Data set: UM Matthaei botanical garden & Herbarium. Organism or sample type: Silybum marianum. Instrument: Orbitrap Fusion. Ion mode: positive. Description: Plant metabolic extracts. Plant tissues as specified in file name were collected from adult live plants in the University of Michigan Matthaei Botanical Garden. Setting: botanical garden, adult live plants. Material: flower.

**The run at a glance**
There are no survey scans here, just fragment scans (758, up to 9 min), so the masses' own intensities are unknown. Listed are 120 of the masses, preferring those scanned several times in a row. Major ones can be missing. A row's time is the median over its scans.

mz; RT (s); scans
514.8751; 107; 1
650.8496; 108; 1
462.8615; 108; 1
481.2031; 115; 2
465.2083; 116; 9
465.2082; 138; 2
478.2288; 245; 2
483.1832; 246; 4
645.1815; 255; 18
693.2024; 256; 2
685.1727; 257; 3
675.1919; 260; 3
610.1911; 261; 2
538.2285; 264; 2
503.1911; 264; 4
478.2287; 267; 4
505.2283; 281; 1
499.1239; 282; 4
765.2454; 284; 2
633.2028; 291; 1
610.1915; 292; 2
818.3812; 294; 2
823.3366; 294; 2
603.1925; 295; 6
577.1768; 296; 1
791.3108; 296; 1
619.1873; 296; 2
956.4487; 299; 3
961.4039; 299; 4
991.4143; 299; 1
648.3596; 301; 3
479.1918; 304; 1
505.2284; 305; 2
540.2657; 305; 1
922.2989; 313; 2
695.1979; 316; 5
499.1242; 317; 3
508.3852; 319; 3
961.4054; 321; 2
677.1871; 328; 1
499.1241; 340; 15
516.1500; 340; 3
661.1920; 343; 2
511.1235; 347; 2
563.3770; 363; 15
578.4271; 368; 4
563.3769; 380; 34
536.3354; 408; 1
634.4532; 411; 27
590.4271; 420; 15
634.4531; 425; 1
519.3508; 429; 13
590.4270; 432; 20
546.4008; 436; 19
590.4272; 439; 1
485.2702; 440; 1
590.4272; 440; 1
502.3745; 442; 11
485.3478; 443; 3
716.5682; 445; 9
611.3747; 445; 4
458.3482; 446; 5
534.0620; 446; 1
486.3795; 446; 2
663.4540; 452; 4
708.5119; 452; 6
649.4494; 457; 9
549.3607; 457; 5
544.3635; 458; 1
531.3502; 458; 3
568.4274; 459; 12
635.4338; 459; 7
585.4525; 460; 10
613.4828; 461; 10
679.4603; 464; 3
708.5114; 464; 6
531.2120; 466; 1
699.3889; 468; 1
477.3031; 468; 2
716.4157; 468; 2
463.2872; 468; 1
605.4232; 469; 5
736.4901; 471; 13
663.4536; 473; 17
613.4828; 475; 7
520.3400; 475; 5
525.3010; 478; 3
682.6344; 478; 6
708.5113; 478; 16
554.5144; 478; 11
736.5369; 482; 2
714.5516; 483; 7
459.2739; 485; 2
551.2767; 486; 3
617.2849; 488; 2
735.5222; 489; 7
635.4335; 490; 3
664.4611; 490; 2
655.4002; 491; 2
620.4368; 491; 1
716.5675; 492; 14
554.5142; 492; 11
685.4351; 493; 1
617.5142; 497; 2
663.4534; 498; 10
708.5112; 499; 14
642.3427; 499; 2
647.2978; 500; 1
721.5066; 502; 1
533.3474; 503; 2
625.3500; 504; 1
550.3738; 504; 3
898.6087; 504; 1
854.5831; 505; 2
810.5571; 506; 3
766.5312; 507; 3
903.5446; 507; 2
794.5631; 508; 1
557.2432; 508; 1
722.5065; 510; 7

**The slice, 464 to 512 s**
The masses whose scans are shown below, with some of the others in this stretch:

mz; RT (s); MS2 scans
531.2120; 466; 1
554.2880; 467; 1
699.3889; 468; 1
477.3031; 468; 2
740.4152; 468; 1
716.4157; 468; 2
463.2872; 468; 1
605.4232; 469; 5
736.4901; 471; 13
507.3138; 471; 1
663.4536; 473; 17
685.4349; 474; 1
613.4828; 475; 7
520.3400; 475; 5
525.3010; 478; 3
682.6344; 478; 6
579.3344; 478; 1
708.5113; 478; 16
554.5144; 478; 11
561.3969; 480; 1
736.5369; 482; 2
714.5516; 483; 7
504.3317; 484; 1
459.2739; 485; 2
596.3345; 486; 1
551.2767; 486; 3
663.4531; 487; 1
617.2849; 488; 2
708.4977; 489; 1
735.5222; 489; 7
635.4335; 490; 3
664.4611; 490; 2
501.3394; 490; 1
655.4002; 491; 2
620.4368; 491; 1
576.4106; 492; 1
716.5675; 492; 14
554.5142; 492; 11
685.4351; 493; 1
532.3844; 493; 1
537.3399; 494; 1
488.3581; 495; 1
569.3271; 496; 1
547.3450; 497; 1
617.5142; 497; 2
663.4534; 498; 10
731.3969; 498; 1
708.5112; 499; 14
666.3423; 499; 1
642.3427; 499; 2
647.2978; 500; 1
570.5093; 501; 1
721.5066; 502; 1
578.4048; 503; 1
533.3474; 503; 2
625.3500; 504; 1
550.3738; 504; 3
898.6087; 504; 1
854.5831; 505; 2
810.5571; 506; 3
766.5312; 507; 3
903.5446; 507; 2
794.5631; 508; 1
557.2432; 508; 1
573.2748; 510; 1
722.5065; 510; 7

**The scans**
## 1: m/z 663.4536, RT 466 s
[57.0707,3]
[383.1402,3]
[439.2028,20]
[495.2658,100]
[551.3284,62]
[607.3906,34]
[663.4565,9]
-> [M+H]+ of Tris(2,4-di-tert-butylphenyl)phosphate (C42H63O4P); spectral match. c1cc(C(C)(C)C)cc(C(C)(C)C)c1OP(=O)(Oc1ccc(C(C)(C)C)cc1C(C)(C)C)Oc1ccc(C(C)(C)C)cc1C(C)(C)C.
Peak formulas, by exact mass:
663.4565 = precursor
607.3906 = C38H56O4P+ loss of C4H8
551.3284 = C34H48O4P+
495.2658 = C30H40O4P+
439.2028 = C26H32O4P+
383.1402 = C22H24O4P+

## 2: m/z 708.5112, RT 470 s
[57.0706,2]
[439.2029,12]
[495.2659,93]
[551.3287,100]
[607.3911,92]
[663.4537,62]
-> Losses from the precursor: C2H7N to 663.4537. Ranked ion formulas (unconfirmed): C44H71NO4P+ 0.09. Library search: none.

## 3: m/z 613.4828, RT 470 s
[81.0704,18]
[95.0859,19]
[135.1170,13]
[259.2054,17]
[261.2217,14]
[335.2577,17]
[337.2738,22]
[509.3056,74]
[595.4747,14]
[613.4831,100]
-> The ion is C39H65O5+. Class: Glycerolipids.
Peak formulas, by exact mass:
613.4831 = precursor
595.4747 = C39H63O4+ loss of H2O
337.2738 = C21H37O3+
335.2577 = C21H35O3+
261.2217 = C18H29O+
259.2054 = C18H27O+
135.1170 = C10H15+
95.0859 = C7H11+
81.0704 = C6H9+

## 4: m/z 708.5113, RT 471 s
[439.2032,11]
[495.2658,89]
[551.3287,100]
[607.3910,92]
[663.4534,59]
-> Losses from the precursor: C2H7N to 663.4534. Ranked ion formulas (unconfirmed): C44H71NO4P+ 0.11. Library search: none.

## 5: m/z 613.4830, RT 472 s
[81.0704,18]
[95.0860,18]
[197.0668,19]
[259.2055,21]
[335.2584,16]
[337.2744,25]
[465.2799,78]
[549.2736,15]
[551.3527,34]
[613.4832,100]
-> Tentative composition C39H65O5+. Class: Glycerolipids.
Peak formulas, by exact mass:
613.4832 = precursor
337.2744 = C21H37O3+
335.2584 = C21H35O3+
259.2055 = C18H27O+
95.0860 = C7H11+
81.0704 = C6H9+

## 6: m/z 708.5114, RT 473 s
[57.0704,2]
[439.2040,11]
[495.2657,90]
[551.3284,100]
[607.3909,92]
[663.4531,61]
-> Losses from the precursor: C2H7N to 663.4531. Ranked ion formulas (unconfirmed): C44H71NO4P+ 0.10. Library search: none.

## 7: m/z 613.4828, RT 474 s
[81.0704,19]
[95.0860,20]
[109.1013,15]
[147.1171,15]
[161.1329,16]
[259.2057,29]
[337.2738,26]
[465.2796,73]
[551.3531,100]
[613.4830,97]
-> Tentative composition C39H65O5+. Class: Glycerolipids.
Peak formulas, by exact mass:
613.4830 = precursor
337.2738 = C21H37O3+
259.2057 = C18H27O+
161.1329 = C12H17+
147.1171 = C11H15+
109.1013 = C8H13+
95.0860 = C7H11+
81.0704 = C6H9+

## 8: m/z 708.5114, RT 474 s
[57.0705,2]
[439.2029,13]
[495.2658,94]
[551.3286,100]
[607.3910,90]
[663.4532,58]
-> Losses from the precursor: C2H7N to 663.4532. Ranked ion formulas (unconfirmed): C44H71NO4P+ 0.12. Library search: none.

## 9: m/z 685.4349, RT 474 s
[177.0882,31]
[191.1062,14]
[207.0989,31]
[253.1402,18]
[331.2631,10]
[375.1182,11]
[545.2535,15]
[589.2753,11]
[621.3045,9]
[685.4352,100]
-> Appears at about the same time as scan 1, and the two masses fit one molecule, C42H63O4P, as [M+H]+ there and [M+Na]+ here. That would make the ion C42H63NaO4P+.

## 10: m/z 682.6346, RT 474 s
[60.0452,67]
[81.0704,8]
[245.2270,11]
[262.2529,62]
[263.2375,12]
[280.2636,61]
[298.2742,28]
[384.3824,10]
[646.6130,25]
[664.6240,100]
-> C42H84NO5+; most likely C42H83NO5 as [M+H]+. No structure assigned.
Peak formulas, by exact mass:
664.6240 = C42H82NO4+ loss of H2O
646.6130 = C42H80NO3+ loss of 2 H2O
384.3824 = C24H50NO2+
298.2742 = C18H36NO2+
280.2636 = C18H34NO+
263.2375 = C18H31O+
262.2529 = C18H32N+
245.2270 = C18H29+
81.0704 = C6H9+
60.0452 = C2H6NO+

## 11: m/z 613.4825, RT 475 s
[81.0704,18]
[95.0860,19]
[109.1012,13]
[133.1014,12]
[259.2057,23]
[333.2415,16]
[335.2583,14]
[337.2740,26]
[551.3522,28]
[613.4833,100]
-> The ion is C39H65O5+.
Peak formulas, by exact mass:
613.4833 = precursor
337.2740 = C21H37O3+
335.2583 = C21H35O3+
333.2415 = C21H33O3+
259.2057 = C18H27O+
133.1014 = C10H13+
109.1012 = C8H13+
95.0860 = C7H11+
81.0704 = C6H9+

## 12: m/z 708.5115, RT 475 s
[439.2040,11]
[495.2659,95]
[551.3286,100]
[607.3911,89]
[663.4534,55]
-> Losses from the precursor: C2H7N to 663.4534. Ranked ion formulas (unconfirmed): C44H71NO4P+ 0.13. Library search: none.

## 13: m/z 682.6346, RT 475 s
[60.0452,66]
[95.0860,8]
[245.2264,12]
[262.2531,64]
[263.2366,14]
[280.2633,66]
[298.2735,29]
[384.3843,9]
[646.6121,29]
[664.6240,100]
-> C42H84NO5+; most likely C42H83NO5 as [M+H]+. No structure assigned.
Peak formulas, by exact mass:
664.6240 = C42H82NO4+ loss of H2O
646.6121 = C42H80NO3+ loss of 2 H2O
384.3843 = C24H50NO2+
298.2735 = C18H36NO2+
280.2633 = C18H34NO+
263.2366 = C18H31O+
262.2531 = C18H32N+
245.2264 = C18H29+
95.0860 = C7H11+
60.0452 = C2H6NO+

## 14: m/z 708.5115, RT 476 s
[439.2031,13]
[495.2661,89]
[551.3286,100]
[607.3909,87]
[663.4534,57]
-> Losses from the precursor: C2H7N to 663.4534. Ranked ion formulas (unconfirmed): C44H71NO4P+ 0.12. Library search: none.

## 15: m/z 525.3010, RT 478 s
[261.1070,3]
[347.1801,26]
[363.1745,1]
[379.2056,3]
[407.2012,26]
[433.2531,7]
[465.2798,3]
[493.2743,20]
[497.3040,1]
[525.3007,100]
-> Losses from the precursor: CH4O to 493.2743, C2H4O2 to 465.2798. Ranked ion formulas (unconfirmed): C35H41O4+ 0.57; C27H45N2O6S+ 0.09. Assuming C35H41O4+: peaks explained: 493.2743 C34H37O3+, 465.2798 C33H37O2+, 433.2531 C32H33O+, 407.2012 C29H27O2+, 379.2056 C28H27O+, 347.1801 C27H23+. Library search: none.

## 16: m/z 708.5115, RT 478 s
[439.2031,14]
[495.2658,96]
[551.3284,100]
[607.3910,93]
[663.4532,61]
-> Losses from the precursor: C2H7N to 663.4532. Ranked ion formulas (unconfirmed): C44H71NO4P+ 0.12. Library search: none.

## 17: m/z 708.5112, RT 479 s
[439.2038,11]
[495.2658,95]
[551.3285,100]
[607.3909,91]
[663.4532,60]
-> Losses from the precursor: C2H7N to 663.4532. Ranked ion formulas (unconfirmed): C44H71NO4P+ 0.12. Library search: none.

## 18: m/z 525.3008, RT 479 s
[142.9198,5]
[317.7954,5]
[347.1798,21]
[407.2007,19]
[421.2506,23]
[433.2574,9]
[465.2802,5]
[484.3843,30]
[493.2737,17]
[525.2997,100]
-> Losses from the precursor: CH4O to 493.2737, C2H4O2 to 465.2802. No confident formula. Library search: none.

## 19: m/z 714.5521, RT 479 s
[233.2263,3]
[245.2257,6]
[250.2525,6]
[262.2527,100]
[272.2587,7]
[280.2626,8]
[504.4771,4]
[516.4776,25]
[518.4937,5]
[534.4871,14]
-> A weak lead: HexCer 34:2;O3, C40H75NO9, [M+H]+.
Peak formulas, by exact mass:
534.4871 = C34H64NO3+
518.4937 = C34H64NO2+
516.4776 = C34H62NO2+
504.4771 = C33H62NO2+
280.2626 = C18H34NO+
272.2587 = C16H34NO2+
262.2527 = C18H32N+
250.2525 = C17H32N+
245.2257 = C18H29+

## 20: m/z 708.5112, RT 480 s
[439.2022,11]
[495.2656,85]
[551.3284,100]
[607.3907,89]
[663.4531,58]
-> Losses from the precursor: C2H7N to 663.4531. Ranked ion formulas (unconfirmed): C44H71NO4P+ 0.10. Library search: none.

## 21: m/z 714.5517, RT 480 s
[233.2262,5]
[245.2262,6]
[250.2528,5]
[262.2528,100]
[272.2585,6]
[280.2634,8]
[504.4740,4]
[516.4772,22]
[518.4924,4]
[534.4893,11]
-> A weak lead: HexCer 34:2;O3, C40H75NO9, [M+H]+.
Peak formulas, by exact mass:
534.4893 = C34H64NO3+
518.4924 = C34H64NO2+
516.4772 = C34H62NO2+
280.2634 = C18H34NO+
272.2585 = C16H34NO2+
262.2528 = C18H32N+
250.2528 = C17H32N+
245.2262 = C18H29+
233.2262 = C17H29+

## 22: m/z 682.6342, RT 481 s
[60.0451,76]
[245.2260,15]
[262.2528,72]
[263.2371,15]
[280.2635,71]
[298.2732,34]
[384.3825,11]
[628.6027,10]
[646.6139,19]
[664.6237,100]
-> C42H84NO5+; most likely C42H83NO5 as [M+H]+. No structure assigned.
Peak formulas, by exact mass:
664.6237 = C42H82NO4+ loss of H2O
646.6139 = C42H80NO3+ loss of 2 H2O
628.6027 = C42H78NO2+ loss of 3 H2O
384.3825 = C24H50NO2+
298.2732 = C18H36NO2+
280.2635 = C18H34NO+
263.2371 = C18H31O+
262.2528 = C18H32N+
245.2260 = C18H29+
60.0451 = C2H6NO+

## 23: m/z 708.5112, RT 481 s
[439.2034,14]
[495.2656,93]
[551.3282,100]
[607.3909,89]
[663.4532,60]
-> Losses from the precursor: C2H7N to 663.4532. Ranked ion formulas (unconfirmed): C44H71NO4P+ 0.11. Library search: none.

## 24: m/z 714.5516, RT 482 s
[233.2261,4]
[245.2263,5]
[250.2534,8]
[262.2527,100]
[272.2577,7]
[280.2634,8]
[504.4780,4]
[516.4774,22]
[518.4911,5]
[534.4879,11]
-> A weak lead: HexCer 34:2;O3, C40H75NO9, [M+H]+.
Peak formulas, by exact mass:
534.4879 = C34H64NO3+
518.4911 = C34H64NO2+
516.4774 = C34H62NO2+
280.2634 = C18H34NO+
272.2577 = C16H34NO2+
262.2527 = C18H32N+
250.2534 = C17H32N+
245.2263 = C18H29+
233.2261 = C17H29+

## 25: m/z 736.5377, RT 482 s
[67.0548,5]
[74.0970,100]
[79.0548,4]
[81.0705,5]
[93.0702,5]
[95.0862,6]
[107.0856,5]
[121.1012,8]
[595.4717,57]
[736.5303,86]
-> A weak lead: HexCer 34:2;O3, C40H75NO9, [M+Na]+. Another ion of the same compound would help confirm this.
Peak formulas, by exact mass:
736.5303 = precursor
121.1012 = C9H13+
107.0856 = C8H11+
95.0862 = C7H11+
93.0702 = C7H9+
81.0705 = C6H9+
79.0548 = C6H7+
74.0970 = C4H12N+
67.0548 = C5H7+

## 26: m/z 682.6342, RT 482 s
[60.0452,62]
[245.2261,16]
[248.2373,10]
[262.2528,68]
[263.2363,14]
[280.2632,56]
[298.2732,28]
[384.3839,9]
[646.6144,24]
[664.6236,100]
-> C42H84NO5+; most likely C42H83NO5 as [M+H]+. No structure assigned.
Peak formulas, by exact mass:
664.6236 = C42H82NO4+ loss of H2O
646.6144 = C42H80NO3+ loss of 2 H2O
384.3839 = C24H50NO2+
298.2732 = C18H36NO2+
280.2632 = C18H34NO+
263.2363 = C18H31O+
262.2528 = C18H32N+
248.2373 = C17H30N+
245.2261 = C18H29+
60.0452 = C2H6NO+

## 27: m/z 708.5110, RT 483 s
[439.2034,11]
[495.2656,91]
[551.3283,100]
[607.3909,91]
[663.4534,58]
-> Losses from the precursor: C2H7N to 663.4534. Ranked ion formulas (unconfirmed): C44H71NO4P+ 0.11. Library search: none.

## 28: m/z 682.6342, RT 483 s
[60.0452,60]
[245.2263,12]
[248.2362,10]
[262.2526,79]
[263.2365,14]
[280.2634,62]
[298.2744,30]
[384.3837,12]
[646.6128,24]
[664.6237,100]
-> C42H84NO5+; most likely C42H83NO5 as [M+H]+. No structure assigned.
Peak formulas, by exact mass:
664.6237 = C42H82NO4+ loss of H2O
646.6128 = C42H80NO3+ loss of 2 H2O
384.3837 = C24H50NO2+
298.2744 = C18H36NO2+
280.2634 = C18H34NO+
263.2365 = C18H31O+
262.2526 = C18H32N+
245.2263 = C18H29+
60.0452 = C2H6NO+

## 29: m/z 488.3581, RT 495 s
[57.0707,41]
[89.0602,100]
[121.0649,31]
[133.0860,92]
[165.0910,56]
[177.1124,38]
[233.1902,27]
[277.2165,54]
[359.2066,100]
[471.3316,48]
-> [M+NH4]+ of C26H46O7, probably CC(C)(C)CC(C)(C)c1ccc(OCCOCCOCCOCCOCCOCCO)cc1.
Peak formulas, by exact mass:
471.3316 = C26H47O7+ loss of NH3
359.2066 = C18H31O7+ (piece *c1ccc(OCCOCCOCCOCCOCCOCCO)cc1)
233.1902 = C16H25O+ (piece *CCOc1ccc(C(C)(C)CC(C)(C)C)cc1)
165.0910 = C10H13O2+
121.0649 = C8H9O+
57.0707 = C4H9+ (piece *C(C)(C)C)
Ranked candidates for C26H46O7 [M+NH4]+:
CC(C)(C)CC(C)(C)c1ccc(OCCOCCOCCOCCOCCOCCO)cc1, p=0.78
not listed, p=0.22

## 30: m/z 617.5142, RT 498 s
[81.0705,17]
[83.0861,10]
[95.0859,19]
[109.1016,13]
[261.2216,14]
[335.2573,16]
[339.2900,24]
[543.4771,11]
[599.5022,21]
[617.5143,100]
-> Tentative composition C39H69O5+.
Peak formulas, by exact mass:
617.5143 = precursor
599.5022 = C39H67O4+ loss of H2O
543.4771 = C36H63O3+ loss of C3H6O2
339.2900 = C21H39O3+
335.2573 = C21H35O3+
261.2216 = C18H29O+
109.1016 = C8H13+
95.0859 = C7H11+
83.0861 = C6H11+
81.0705 = C6H9+

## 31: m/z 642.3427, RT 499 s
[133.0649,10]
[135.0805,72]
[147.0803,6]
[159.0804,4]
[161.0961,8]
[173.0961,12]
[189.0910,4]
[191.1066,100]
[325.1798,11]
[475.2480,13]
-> [M+NH4]+ of C39H44O7, probably CC(C)(c1ccc(OCC(O)COc2ccc(C(C)(C)c3ccc(OCC4CO4)cc3)cc2)cc1)c1ccc(OCC2CO2)cc1. Class: Benzene and substituted derivatives.
Peak formulas, by exact mass:
475.2480 = C30H35O5+
325.1798 = C21H25O3+
191.1066 = C12H15O2+ (piece *C(C)(C)c1ccc(OCC2CO2)cc1)
173.0961 = C12H13O+
161.0961 = C11H13O+
159.0804 = C11H11O+
147.0803 = C10H11O+
135.0805 = C9H11O+
133.0649 = C9H9O+
Ranked candidates for C39H44O7 [M+NH4]+:
CC(C)(c1ccc(OCC(O)COc2ccc(C(C)(C)c3ccc(OCC4CO4)cc3)cc2)cc1)c1ccc(OCC2CO2)cc1, p=0.70
not listed, p=0.30

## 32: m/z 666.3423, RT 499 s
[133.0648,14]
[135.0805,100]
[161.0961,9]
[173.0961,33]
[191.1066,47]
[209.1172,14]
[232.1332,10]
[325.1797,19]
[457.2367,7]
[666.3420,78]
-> Tentative composition C41H48NO7+.
Peak formulas, by exact mass:
666.3420 = precursor
457.2367 = C30H33O4+
325.1797 = C21H25O3+
232.1332 = C14H18NO2+
209.1172 = C12H17O3+
191.1066 = C12H15O2+
173.0961 = C12H13O+
161.0961 = C11H13O+
135.0805 = C9H11O+
133.0648 = C9H9O+

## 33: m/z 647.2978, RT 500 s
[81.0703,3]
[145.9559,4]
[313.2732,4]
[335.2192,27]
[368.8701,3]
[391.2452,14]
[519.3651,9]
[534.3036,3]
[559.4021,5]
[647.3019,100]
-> Elutes with scan 31, and the two masses fit one molecule, C39H44O7, as [M+NH4]+ there and [M+Na]+ here. That would make the ion C39H44NaO7+.

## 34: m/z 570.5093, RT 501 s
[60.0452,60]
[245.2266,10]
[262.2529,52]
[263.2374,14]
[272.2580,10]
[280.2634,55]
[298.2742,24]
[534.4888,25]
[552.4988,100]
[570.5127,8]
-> C34H68NO5+; most likely C34H67NO5 as [M+H]+. No structure assigned.
Peak formulas, by exact mass:
570.5127 = precursor
552.4988 = C34H66NO4+ loss of H2O
534.4888 = C34H64NO3+ loss of 2 H2O
298.2742 = C18H36NO2+
280.2634 = C18H34NO+
272.2580 = C16H34NO2+
263.2374 = C18H31O+
262.2529 = C18H32N+
245.2266 = C18H29+
60.0452 = C2H6NO+

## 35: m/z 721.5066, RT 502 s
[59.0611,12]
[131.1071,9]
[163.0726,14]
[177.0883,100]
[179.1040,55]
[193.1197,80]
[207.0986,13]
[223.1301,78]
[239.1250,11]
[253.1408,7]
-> Tentative composition C44H70N2O4P+. Another ion of the same compound would help confirm this.

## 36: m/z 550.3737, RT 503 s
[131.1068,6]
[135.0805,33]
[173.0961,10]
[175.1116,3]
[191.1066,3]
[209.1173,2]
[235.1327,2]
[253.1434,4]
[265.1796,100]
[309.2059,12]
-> Tentatively CCCCOCCOCC(O)COc1ccc(C(C)(C)c2ccc(OCC(O)COCCCC)cc2)cc1 (C31H48O7, [M+NH4]+). Class: Benzene and substituted derivatives.
Peak formulas, by exact mass:
309.2059 = C18H29O4+
265.1796 = C16H25O3+
253.1434 = C14H21O4+
173.0961 = C12H13O+
135.0805 = C9H11O+
131.1068 = C7H15O2+
Ranked candidates for C31H48O7 [M+NH4]+:
CCCCOCCOCC(O)COc1ccc(C(C)(C)c2ccc(OCC(O)COCCCC)cc2)cc1, p=0.65
CC(C)COCCOCC(O)COc1ccc(C(C)(C)c2ccc(OCC(O)COCC(C)C)cc2)cc1 (in silico), p=0.03
not listed, p=0.32

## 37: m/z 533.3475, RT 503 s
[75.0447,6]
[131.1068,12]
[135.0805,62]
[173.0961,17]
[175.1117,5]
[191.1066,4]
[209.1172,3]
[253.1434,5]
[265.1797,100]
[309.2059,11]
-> Appears at about the same time as scan 36, and the two masses fit one molecule, C31H48O7, as [M+NH4]+ there and [M+H]+ here. [M+H]+ of C31H48O7, probably CCCCOCCOCC(O)COc1ccc(C(C)(C)c2ccc(OCC(O)COCCCC)cc2)cc1.
Peak formulas, by exact mass:
309.2059 = C18H29O4+ (piece *C(C)(C)c1ccc(OCC(O)COCCOCCCC)cc1)
265.1797 = C16H25O3+ (piece *C(C)(C)c1ccc(OCC(O)COCCCC)cc1)
253.1434 = C14H21O4+
175.1117 = C12H15O+
173.0961 = C12H13O+
135.0805 = C9H11O+
131.1068 = C7H15O2+
75.0447 = C3H7O2+
Ranked candidates for C31H48O7 [M+H]+:
CCCCOCCOCC(O)COc1ccc(C(C)(C)c2ccc(OCC(O)COCCCC)cc2)cc1, p=0.74
not listed, p=0.26

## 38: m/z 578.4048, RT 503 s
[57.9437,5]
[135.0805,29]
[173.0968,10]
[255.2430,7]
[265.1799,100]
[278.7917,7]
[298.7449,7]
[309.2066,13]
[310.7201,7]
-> C33H56NO7+; most likely C33H52O7 as [M+NH4]+. No structure assigned.
Peak formulas, by exact mass:
309.2066 = C18H29O4+
265.1799 = C16H25O3+
173.0968 = C12H13O+
135.0805 = C9H11O+

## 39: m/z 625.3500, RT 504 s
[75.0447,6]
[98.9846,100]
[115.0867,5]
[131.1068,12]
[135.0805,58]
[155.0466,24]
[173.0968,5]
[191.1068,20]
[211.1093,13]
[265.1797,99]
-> Tentative composition C33H54O9P+.
Peak formulas, by exact mass:
265.1797 = C16H25O3+
211.1093 = C8H20O4P+
191.1068 = C12H15O2+
173.0968 = C12H13O+
155.0466 = C4H12O4P+
135.0805 = C9H11O+
131.1068 = C7H15O2+
98.9846 = H4O4P+
75.0447 = C3H7O2+

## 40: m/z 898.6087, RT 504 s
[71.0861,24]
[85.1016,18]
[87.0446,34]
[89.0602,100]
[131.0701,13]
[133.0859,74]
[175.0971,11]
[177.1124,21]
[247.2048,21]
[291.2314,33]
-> Tentatively CCCCCCCCCc1ccc(OCCOCCOCCOCCOCCOCCOCCOCCOCCOCCOCCOCCOCCOCCOCCO)cc1 or a related isomer (C45H84O16, [M+NH4]+).
Peak formulas, by exact mass:
291.2314 = C19H31O2+
247.2048 = C17H27O+
177.1124 = C8H17O4+
175.0971 = C8H15O4+
133.0859 = C6H13O3+
131.0701 = C6H11O3+
89.0602 = C4H9O2+
87.0446 = C4H7O2+
85.1016 = C6H13+
71.0861 = C5H11+
Ranked candidates for C45H84O16 [M+NH4]+:
CCCCCCCCCc1ccc(OCCOCCOCCOCCOCCOCCOCCOCCOCCOCCOCCOCCOCCOCCOCCO)cc1, p=0.39
CCC(C)CCC(CC)c1ccc(OCCOCCOCCOCCOCCOCCOCCOCCOCCOCCOCCOCCOCCOCCOCCO)cc1, p=0.04
not listed, p=0.57

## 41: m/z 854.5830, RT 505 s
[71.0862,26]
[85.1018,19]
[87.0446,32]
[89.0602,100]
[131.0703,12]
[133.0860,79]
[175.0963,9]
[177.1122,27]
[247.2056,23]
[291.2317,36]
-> Tentatively CCCCCCCCCc1ccc(OCCOCCOCCOCCOCCOCCOCCOCCOCCOCCOCCOCCOCCOCCO)cc1 or a related isomer (C43H80O15, [M+NH4]+). Class: Phenol ethers.
Peak formulas, by exact mass:
291.2317 = C19H31O2+
247.2056 = C17H27O+
177.1122 = C8H17O4+
175.0963 = C8H15O4+
133.0860 = C6H13O3+
131.0703 = C6H11O3+
89.0602 = C4H9O2+
87.0446 = C4H7O2+
85.1018 = C6H13+
71.0862 = C5H11+
Ranked candidates for C43H80O15 [M+NH4]+:
CCCCCCCCCc1ccc(OCCOCCOCCOCCOCCOCCOCCOCCOCCOCCOCCOCCOCCOCCO)cc1, p=0.33
CCC(C)CCC(CC)c1ccc(OCCOCCOCCOCCOCCOCCOCCOCCOCCOCCOCCOCCOCCOCCO)cc1, p=0.06
CCCCCCC(C)(C)c1ccc(OCCOCCOCCOCCOCCOCCOCCOCCOCCOCCOCCOCCOCCOCCO)cc1, p=0.04
not listed, p=0.57

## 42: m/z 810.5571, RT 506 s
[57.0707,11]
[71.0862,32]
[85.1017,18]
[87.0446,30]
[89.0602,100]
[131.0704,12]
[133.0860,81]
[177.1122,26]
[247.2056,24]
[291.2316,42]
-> Tentatively CCCCCCCCCc1ccc(OCCOCCOCCOCCOCCOCCOCCOCCOCCOCCOCCOCCOCCO)cc1 or a related isomer (C41H76O14, [M+NH4]+).
Peak formulas, by exact mass:
291.2316 = C19H31O2+
247.2056 = C17H27O+
177.1122 = C8H17O4+
133.0860 = C6H13O3+
131.0704 = C6H11O3+
89.0602 = C4H9O2+
87.0446 = C4H7O2+
85.1017 = C6H13+
71.0862 = C5H11+
57.0707 = C4H9+
Ranked candidates for C41H76O14 [M+NH4]+:
CCCCCCCCCc1ccc(OCCOCCOCCOCCOCCOCCOCCOCCOCCOCCOCCOCCOCCO)cc1, p=0.23
CCCCCCC(C)(C)c1ccc(OCCOCCOCCOCCOCCOCCOCCOCCOCCOCCOCCOCCOCCO)cc1, p=0.05
CCC(C)CCC(CC)c1ccc(OCCOCCOCCOCCOCCOCCOCCOCCOCCOCCOCCOCCOCCO)cc1, p=0.05
CCCCCC(C)(CC)c1ccc(OCCOCCOCCOCCOCCOCCOCCOCCOCCOCCOCCOCCOCCO)cc1, p=0.03
not listed, p=0.64

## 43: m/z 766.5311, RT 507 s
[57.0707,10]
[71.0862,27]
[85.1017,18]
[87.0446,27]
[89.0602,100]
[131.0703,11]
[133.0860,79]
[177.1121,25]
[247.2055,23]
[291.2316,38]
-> Tentatively CCCCCCCCCc1ccc(OCCOCCOCCOCCOCCOCCOCCOCCOCCOCCOCCOCCO)cc1 or a related isomer (C39H72O13, [M+NH4]+).
Peak formulas, by exact mass:
291.2316 = C19H31O2+
247.2055 = C17H27O+
177.1121 = C8H17O4+
133.0860 = C6H13O3+
131.0703 = C6H11O3+
89.0602 = C4H9O2+
87.0446 = C4H7O2+
85.1017 = C6H13+
71.0862 = C5H11+
57.0707 = C4H9+
Ranked candidates for C39H72O13 [M+NH4]+:
CCCCCCCCCc1ccc(OCCOCCOCCOCCOCCOCCOCCOCCOCCOCCOCCOCCO)cc1, p=0.33
CCCCCCC(C)(C)c1ccc(OCCOCCOCCOCCOCCOCCOCCOCCOCCOCCOCCOCCO)cc1, p=0.04
not listed, p=0.63

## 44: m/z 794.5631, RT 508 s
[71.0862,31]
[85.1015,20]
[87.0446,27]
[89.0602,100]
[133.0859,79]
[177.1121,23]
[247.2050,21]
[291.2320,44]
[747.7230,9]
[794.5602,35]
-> Small ions: 89.0602 C4H9O2+, 87.0446 C4H7O2+, 85.1015 C6H13+, 71.0862 C5H11+. Commonly read as 89.0602 (polyethylene glycol unit), though other structures fit. No confident formula. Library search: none.

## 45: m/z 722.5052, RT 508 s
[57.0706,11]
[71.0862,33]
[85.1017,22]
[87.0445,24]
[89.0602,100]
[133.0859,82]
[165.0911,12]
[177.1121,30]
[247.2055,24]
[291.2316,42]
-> Tentatively CCCCCCCCCc1ccc(OCCOCCOCCOCCOCCOCCOCCOCCOCCOCCOCCO)cc1 or a related isomer (C37H68O12, [M+NH4]+).
Peak formulas, by exact mass:
291.2316 = C19H31O2+
247.2055 = C17H27O+
177.1121 = C8H17O4+
165.0911 = C10H13O2+
133.0859 = C6H13O3+
89.0602 = C4H9O2+
87.0445 = C4H7O2+
85.1017 = C6H13+
71.0862 = C5H11+
57.0706 = C4H9+
Ranked candidates for C37H68O12 [M+NH4]+:
CCCCCCCCCc1ccc(OCCOCCOCCOCCOCCOCCOCCOCCOCCOCCOCCO)cc1, p=0.37
CCCCCCC(C)(C)c1ccc(OCCOCCOCCOCCOCCOCCOCCOCCOCCOCCOCCO)cc1, p=0.11
CCC(C)CCC(CC)c1ccc(OCCOCCOCCOCCOCCOCCOCCOCCOCCOCCOCCO)cc1, p=0.06
not listed, p=0.46

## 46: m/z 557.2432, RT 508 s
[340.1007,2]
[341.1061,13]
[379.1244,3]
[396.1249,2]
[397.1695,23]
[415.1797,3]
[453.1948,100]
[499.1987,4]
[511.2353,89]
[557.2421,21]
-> Ranked ion formulas (unconfirmed): C28H37N4O6S+ 0.23. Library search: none.

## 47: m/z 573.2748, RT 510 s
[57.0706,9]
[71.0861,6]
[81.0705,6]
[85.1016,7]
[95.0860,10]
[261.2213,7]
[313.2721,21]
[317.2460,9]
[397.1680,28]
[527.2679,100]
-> Losses from the precursor: CH2O2 to 527.2679. Small ions: 95.0860 C7H11+, 85.1016 C6H13+, 81.0705 C6H9+, 71.0861 C5H11+, 57.0706 C4H9+. Ranked ion formulas (unconfirmed): C29H41N4O6S+ 0.10. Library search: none.

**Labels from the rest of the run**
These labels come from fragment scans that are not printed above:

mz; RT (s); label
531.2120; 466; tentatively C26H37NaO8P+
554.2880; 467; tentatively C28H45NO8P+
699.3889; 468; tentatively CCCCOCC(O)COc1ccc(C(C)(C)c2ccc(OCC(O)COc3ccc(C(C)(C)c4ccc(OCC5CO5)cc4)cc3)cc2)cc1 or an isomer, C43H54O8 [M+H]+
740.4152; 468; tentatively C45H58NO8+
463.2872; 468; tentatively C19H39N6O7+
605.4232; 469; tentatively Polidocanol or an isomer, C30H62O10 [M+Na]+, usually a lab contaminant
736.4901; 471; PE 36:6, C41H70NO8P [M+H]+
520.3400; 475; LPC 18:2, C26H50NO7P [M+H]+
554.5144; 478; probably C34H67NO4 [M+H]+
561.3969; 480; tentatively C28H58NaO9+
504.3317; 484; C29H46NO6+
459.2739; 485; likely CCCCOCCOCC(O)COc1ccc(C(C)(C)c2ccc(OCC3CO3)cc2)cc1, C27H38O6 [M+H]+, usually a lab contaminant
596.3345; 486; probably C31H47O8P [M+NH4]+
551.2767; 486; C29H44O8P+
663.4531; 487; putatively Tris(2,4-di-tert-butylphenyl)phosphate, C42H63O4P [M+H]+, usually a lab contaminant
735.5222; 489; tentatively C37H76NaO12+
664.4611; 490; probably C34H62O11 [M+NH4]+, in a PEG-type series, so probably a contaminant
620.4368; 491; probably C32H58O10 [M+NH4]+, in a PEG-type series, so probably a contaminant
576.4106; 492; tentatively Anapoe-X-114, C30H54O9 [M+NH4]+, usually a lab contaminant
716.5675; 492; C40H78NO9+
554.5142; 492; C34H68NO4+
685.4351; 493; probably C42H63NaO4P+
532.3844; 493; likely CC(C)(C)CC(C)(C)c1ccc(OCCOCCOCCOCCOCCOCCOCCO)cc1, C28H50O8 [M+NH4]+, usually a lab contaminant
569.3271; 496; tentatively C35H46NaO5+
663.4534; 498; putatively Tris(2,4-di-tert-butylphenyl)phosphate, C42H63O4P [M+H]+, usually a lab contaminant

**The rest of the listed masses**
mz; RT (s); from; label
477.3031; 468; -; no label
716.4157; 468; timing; probably [M+NH4]+ of the molecule that gives 699.3889 (C43H54O8)
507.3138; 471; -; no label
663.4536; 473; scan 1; putatively Tris(2,4-di-tert-butylphenyl)phosphate, C42H63O4P [M+H]+, usually a lab contaminant
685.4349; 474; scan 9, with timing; probably [M+Na]+ of the molecule that gives 663.4536 (putatively Tris(2,4-di-tert-butylphenyl)phosphate), usually a lab contaminant
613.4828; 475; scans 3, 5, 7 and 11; C39H65O5+
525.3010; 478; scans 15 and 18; no label
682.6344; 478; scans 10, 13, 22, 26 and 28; probably C42H83NO5 [M+H]+
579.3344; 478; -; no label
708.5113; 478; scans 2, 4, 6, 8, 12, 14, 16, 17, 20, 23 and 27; no label
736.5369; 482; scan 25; tentatively HexCer 34:2;O3, C40H75NO9 [M+Na]+
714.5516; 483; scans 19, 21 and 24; tentatively HexCer 34:2;O3, C40H75NO9 [M+H]+
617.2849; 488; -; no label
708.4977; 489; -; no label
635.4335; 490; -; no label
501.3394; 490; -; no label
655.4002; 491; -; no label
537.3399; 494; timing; probably [M+Na]+ of the molecule that gives 532.3844 (C28H50O8), usually a lab contaminant
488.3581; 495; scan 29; likely CC(C)(C)CC(C)(C)c1ccc(OCCOCCOCCOCCOCCOCCO)cc1, C26H46O7 [M+NH4]+, usually a lab contaminant
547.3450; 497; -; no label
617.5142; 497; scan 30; tentatively C39H69O5+
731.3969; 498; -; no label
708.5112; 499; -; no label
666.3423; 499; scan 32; tentatively C41H48NO7+
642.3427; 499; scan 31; likely CC(C)(c1ccc(OCC(O)COc2ccc(C(C)(C)c3ccc(OCC4CO4)cc3)cc2)cc1)c1ccc(OCC2CO2)cc1, C39H44O7 [M+NH4]+, usually a lab contaminant
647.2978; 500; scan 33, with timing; probably [M+Na]+ of the molecule that gives 642.3427 (C39H44O7), usually a lab contaminant
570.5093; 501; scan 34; probably C34H67NO5 [M+H]+
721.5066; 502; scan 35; tentatively C44H70N2O4P+
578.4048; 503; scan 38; probably C33H52O7 [M+NH4]+
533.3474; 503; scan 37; likely CCCCOCCOCC(O)COc1ccc(C(C)(C)c2ccc(OCC(O)COCCCC)cc2)cc1, C31H48O7 [M+H]+, usually a lab contaminant
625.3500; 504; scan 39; tentatively C33H54O9P+
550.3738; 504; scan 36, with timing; probably [M+NH4]+ of the molecule that gives 533.3474 (C31H48O7), usually a lab contaminant
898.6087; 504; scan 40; tentatively CCCCCCCCCc1ccc(OCCOCCOCCOCCOCCOCCOCCOCCOCCOCCOCCOCCOCCOCCOCCO)cc1 or an isomer, C45H84O16 [M+NH4]+, usually a lab contaminant
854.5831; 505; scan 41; tentatively CCCCCCCCCc1ccc(OCCOCCOCCOCCOCCOCCOCCOCCOCCOCCOCCOCCOCCOCCO)cc1 or an isomer, C43H80O15 [M+NH4]+, usually a lab contaminant
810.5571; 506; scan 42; tentatively CCCCCCCCCc1ccc(OCCOCCOCCOCCOCCOCCOCCOCCOCCOCCOCCOCCOCCO)cc1 or an isomer, C41H76O14 [M+NH4]+, usually a lab contaminant
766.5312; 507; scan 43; tentatively CCCCCCCCCc1ccc(OCCOCCOCCOCCOCCOCCOCCOCCOCCOCCOCCOCCO)cc1 or an isomer, C39H72O13 [M+NH4]+, usually a lab contaminant
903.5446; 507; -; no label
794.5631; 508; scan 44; no label
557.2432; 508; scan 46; no label
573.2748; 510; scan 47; no label
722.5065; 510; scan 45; tentatively CCCCCCCCCc1ccc(OCCOCCOCCOCCOCCOCCOCCOCCOCCOCCOCCO)cc1 or an isomer, C37H68O12 [M+NH4]+, usually a lab contaminant

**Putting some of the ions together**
- At 468 s, 2 masses probably come from one molecule, tentatively CCCCOCC(O)COc1ccc(C(C)(C)c2ccc(OCC(O)COc3ccc(C(C)(C)c4ccc(OCC5CO5)cc4)cc3)cc2)cc1 or an isomer (C43H54O8): 699.3889 [M+H]+ and 716.4157 [M+NH4]+.
- At 473 s, 2 masses probably come from one molecule, putatively Tris(2,4-di-tert-butylphenyl)phosphate (C42H63O4P), usually a lab contaminant: 663.4536 [M+H]+ and 685.4349 [M+Na]+.
- At 493 s, 2 masses probably come from one molecule, likely CC(C)(C)CC(C)(C)c1ccc(OCCOCCOCCOCCOCCOCCOCCO)cc1 (C28H50O8), usually a lab contaminant: 532.3844 [M+NH4]+ and 537.3399 [M+Na]+.
- At 499 s, 2 masses probably come from one molecule, likely CC(C)(c1ccc(OCC(O)COc2ccc(C(C)(C)c3ccc(OCC4CO4)cc3)cc2)cc1)c1ccc(OCC2CO2)cc1 (C39H44O7), usually a lab contaminant: 642.3427 [M+NH4]+ and 647.2978 [M+Na]+.
- At 503 s, 2 masses probably come from one molecule, likely CCCCOCCOCC(O)COc1ccc(C(C)(C)c2ccc(OCC(O)COCCCC)cc2)cc1 (C31H48O7), usually a lab contaminant: 533.3474 [M+H]+ and 550.3738 [M+NH4]+.